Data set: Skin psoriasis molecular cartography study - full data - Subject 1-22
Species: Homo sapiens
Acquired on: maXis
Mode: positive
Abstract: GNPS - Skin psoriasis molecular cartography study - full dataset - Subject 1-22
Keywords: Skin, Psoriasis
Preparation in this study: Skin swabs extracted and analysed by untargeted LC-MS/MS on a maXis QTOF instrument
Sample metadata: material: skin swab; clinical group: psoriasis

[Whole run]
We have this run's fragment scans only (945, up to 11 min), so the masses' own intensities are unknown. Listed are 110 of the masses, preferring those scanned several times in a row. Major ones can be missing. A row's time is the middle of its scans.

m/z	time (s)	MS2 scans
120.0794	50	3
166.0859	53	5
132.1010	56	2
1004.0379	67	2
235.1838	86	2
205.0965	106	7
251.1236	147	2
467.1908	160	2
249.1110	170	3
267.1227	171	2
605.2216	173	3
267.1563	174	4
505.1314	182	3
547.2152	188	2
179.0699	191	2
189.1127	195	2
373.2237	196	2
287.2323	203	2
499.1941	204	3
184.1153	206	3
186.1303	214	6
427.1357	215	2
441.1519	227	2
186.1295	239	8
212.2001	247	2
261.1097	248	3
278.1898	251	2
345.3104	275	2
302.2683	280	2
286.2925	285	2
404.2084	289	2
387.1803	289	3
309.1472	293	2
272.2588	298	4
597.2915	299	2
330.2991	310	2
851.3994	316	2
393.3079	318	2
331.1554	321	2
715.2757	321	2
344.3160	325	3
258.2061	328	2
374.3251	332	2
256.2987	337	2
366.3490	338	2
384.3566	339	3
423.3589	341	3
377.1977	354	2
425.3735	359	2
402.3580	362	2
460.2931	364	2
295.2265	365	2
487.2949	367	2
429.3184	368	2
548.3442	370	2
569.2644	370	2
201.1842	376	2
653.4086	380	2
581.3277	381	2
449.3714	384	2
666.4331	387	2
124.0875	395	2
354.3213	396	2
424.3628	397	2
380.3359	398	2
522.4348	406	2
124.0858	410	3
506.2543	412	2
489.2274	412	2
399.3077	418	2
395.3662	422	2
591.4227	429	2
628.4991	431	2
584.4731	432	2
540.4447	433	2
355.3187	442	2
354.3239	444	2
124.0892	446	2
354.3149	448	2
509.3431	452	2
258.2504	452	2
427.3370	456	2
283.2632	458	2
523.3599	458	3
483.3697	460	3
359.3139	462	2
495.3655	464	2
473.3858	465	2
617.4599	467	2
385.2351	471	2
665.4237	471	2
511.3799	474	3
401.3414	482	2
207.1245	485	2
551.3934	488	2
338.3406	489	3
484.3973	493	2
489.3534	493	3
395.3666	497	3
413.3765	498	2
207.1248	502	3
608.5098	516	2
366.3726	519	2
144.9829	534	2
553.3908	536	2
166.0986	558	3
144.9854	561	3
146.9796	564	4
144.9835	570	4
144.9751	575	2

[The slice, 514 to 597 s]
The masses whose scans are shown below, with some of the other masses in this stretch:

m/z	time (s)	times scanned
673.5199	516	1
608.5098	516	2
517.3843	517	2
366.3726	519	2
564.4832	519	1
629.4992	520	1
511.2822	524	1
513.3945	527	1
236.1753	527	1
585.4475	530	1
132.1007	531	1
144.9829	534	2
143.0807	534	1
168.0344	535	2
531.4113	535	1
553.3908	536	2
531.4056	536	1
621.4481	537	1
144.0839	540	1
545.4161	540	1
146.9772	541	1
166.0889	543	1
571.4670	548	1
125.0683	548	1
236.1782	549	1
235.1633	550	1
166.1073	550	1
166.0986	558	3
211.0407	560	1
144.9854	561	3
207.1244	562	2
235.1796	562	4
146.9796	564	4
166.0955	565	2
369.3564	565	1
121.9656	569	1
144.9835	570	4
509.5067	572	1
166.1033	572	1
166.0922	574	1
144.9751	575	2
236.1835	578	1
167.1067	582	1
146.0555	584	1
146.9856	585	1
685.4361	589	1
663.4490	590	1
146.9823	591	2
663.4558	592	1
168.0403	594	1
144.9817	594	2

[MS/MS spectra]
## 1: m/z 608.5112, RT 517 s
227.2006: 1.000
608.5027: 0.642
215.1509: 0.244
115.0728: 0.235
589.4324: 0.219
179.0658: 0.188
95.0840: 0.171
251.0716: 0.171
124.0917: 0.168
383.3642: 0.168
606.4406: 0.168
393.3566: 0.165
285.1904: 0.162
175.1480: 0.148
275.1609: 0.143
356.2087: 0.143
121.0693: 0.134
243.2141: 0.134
Not annotated.

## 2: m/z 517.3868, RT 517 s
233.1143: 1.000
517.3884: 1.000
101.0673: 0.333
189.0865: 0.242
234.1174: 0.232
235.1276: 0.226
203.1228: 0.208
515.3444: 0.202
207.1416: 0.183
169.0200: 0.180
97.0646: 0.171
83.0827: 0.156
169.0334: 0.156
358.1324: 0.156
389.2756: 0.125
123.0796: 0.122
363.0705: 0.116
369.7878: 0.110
The ion is C30H54NaO5+. This scan alone may not settle the call. Much of the strong signal is not assigned to this ion.

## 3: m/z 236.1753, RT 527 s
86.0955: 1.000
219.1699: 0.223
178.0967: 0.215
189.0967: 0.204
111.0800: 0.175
Fragment formulas: 178.0967 C9H12N3O+, 111.0800 C7H11O+, 86.0955 C5H12N+. Best ion formula, uncertain: C13H22N3O+. Confidence 0.58.

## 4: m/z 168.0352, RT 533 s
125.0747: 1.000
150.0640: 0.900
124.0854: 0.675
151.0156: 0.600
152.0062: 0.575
Best ion formula, uncertain: C5H6N5S+. This scan alone may not settle the call.

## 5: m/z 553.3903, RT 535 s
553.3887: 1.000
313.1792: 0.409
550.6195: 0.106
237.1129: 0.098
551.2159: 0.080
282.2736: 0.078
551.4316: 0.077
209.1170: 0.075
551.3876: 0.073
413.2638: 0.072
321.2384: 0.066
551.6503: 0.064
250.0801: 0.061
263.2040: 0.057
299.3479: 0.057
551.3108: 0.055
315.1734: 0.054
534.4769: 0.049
[M+Na]+ of C33H54O5; a weak lead is vitamin e succinate, Cc1c(C)c2c(c(C)c1OC(=O)CCC(=O)O)CCC(C)(CCCC(C)CCCC(C)CCCC(C)C)O2 or something close to it. This scan alone may not settle the call. Confidence 0.52.

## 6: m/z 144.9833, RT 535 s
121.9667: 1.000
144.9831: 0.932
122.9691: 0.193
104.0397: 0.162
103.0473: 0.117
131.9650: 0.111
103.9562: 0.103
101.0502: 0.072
Best ion formula, uncertain: C5H2N2NaS+. This scan alone may not settle the call. Much of the strong signal is not assigned to this ion.

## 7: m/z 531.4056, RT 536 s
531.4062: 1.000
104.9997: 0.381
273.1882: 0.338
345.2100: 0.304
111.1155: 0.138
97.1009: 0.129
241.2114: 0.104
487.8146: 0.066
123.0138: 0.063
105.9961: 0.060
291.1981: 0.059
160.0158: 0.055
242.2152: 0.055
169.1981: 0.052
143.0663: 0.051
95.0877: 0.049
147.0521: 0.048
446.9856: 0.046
Appears at about the same time as scan 5, and the two masses fit one molecule, C33H54O5, as [M+Na]+ there and [M+H]+ here. From this scan alone: Fragments: 273.1882 C15H29O2S+, 104.9997 C3H5O2S+. Likely CCCCCCCCCCCCOC(=O)CCSCCC(=O)OCCCCCCC(O)CCCCC or a close isomer (C30H58O5S, [M+H]+). Confidence 0.75. Class: Carboxylic acids and derivatives.
Chance of each structure for C30H58O5S [M+H]+: CCCCCCCCCCCCOC(=O)CCSCCC(=O)OCCCCCCC(O)CCCCC (0.43) | Didodecyl 3,3'-sulphinylbispropionate, CCCCCCCCCCCCOC(=O)CC[S+]([O-])CCC(=O)OCCCCCCCCCCCC (0.20) | none of these (0.37)

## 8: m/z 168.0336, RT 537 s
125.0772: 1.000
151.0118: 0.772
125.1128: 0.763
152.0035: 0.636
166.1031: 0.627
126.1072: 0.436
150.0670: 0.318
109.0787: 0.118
Best ion formula, uncertain: C5H6N5S+.

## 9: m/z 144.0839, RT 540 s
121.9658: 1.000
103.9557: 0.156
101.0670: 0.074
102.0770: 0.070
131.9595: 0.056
Best ion formula, uncertain: C7H14NS+. Much of the strong signal is not assigned to this ion.

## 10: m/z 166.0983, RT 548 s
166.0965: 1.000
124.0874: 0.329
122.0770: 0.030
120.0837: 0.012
Losses from the precursor: C2H2O to 124.0874. Ion C8H12N3O+, likely [M+H]+ of C8H11N3O; structure open. This scan alone may not settle the call. Confidence 0.74.

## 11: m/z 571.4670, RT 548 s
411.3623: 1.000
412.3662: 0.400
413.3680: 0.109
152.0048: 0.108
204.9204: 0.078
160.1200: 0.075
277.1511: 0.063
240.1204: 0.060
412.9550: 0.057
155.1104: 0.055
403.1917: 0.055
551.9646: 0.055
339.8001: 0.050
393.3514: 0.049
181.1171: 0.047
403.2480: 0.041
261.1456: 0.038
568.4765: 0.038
Best ion formula, uncertain: C37H63O4+. This scan alone may not settle the call. Confidence 0.64.

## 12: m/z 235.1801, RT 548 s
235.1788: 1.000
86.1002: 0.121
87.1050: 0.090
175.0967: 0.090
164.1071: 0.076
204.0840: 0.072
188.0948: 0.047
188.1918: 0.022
Best ion formula, uncertain: C14H23N2O+.

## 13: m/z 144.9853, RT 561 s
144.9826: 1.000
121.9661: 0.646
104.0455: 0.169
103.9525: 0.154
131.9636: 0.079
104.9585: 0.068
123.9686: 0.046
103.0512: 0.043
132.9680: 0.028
Reads as inorganic or metal-containing ion. This scan alone may not settle the call. Confidence 0.67.

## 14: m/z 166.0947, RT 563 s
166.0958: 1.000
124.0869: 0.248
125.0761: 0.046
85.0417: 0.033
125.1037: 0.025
Best ion formula, uncertain: C6H13N3NaO+. This scan alone may not settle the call. Confidence 0.76.

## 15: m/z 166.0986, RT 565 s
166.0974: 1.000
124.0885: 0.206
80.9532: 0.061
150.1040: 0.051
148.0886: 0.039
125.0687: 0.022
Losses from the precursor: H2O to 148.0886, C2H2O to 124.0885.

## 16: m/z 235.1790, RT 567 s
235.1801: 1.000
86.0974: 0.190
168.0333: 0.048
Ion C14H23N2O+, likely [M+H]+ of C14H22N2O; structure open. This scan alone may not settle the call. Confidence 0.82.

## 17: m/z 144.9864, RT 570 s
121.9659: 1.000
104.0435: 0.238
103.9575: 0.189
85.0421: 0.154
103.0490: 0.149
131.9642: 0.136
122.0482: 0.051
Reads as inorganic or metal-containing ion. Confidence 0.80.

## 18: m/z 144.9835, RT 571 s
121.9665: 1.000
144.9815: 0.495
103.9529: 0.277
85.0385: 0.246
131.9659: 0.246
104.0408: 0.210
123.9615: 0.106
Best ion formula, uncertain: C5H2N2NaS+. This scan alone may not settle the call. Much of the strong signal is not assigned to this ion.

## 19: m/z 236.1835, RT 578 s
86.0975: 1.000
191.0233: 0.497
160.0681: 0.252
Ion C14H23N2O+, likely [M+H]+ of C14H22N2O; structure open. What was isolated is the M+1 isotope of that ion. Confidence 0.87.

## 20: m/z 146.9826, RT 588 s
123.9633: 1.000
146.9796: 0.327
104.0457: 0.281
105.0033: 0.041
Reads as inorganic or metal-containing ion. Confidence 0.80.

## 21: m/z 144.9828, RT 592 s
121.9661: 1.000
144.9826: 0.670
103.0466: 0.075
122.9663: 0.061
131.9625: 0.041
Best ion formula, uncertain: C5H2N2NaS+. This scan alone may not settle the call. Much of the strong signal is not assigned to this ion.

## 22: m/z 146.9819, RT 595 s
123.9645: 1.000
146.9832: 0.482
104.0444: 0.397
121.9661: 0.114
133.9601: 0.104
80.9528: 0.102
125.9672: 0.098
Reads as inorganic or metal-containing ion. Confidence 0.80.

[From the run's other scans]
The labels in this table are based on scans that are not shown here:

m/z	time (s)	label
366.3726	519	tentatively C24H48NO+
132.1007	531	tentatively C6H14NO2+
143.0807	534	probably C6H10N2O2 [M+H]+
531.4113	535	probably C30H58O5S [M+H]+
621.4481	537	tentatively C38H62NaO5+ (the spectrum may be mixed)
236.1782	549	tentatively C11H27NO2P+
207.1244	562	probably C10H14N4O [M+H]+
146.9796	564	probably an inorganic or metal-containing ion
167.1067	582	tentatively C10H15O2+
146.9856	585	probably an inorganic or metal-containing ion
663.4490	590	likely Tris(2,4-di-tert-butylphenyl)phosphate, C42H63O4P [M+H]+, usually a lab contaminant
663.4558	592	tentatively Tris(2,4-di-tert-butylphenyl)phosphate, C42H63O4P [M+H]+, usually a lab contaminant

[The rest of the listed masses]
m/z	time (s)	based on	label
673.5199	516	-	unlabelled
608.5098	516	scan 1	unlabelled
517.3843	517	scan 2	probably C30H54NaO5+ (the spectrum may be mixed)
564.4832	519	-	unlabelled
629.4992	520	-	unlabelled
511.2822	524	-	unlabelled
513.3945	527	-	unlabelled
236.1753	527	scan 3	tentatively C13H22N3O+
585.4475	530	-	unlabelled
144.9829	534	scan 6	tentatively C5H2N2NaS+ (the spectrum may be mixed)
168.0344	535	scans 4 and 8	tentatively C5H6N5S+
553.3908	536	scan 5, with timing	tentatively vitamin e succinate or an isomer, C33H54O5 [M+Na]+, though it may just be [M+Na]+ of the molecule that gives 531.4056 (likely CCCCCCCCCCCCOC(=O)CCSCCC(=O)OCCCCCCC(O)CCCCC or an isomer), usually a lab contaminant
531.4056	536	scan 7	likely CCCCCCCCCCCCOC(=O)CCSCCC(=O)OCCCCCCC(O)CCCCC or an isomer, C30H58O5S [M+H]+, usually a lab contaminant
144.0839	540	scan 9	tentatively C7H14NS+ (the spectrum may be mixed)
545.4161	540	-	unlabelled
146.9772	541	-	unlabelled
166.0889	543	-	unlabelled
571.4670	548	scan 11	tentatively C37H63O4+
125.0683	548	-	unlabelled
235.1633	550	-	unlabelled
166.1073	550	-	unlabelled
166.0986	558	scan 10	probably C8H11N3O [M+H]+
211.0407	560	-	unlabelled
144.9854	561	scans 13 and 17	probably an inorganic or metal-containing ion
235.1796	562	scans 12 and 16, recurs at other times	probably C14H22N2O [M+H]+ (perhaps background, or a peak's tail)
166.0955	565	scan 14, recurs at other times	tentatively C6H13N3NaO+ (perhaps background, or a peak's tail)
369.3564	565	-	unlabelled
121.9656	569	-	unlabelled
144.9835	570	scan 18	tentatively C5H2N2NaS+ (the spectrum may be mixed)
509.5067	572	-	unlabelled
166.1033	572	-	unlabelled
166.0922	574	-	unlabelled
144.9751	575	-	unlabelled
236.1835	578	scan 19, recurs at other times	perhaps an isotope peak of C14H23N2O+ (perhaps background, or a peak's tail)
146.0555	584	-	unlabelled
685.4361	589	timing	probably [M+Na]+ of the molecule that gives 663.4490 (likely Tris(2,4-di-tert-butylphenyl)phosphate), usually a lab contaminant
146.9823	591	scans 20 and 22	probably an inorganic or metal-containing ion
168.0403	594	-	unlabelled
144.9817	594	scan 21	tentatively C5H2N2NaS+ (the spectrum may be mixed)

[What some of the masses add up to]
- At 590 s, 2 masses probably come from one molecule, likely Tris(2,4-di-tert-butylphenyl)phosphate (C42H63O4P), usually a lab contaminant: 663.4490 [M+H]+ and 685.4361 [M+Na]+.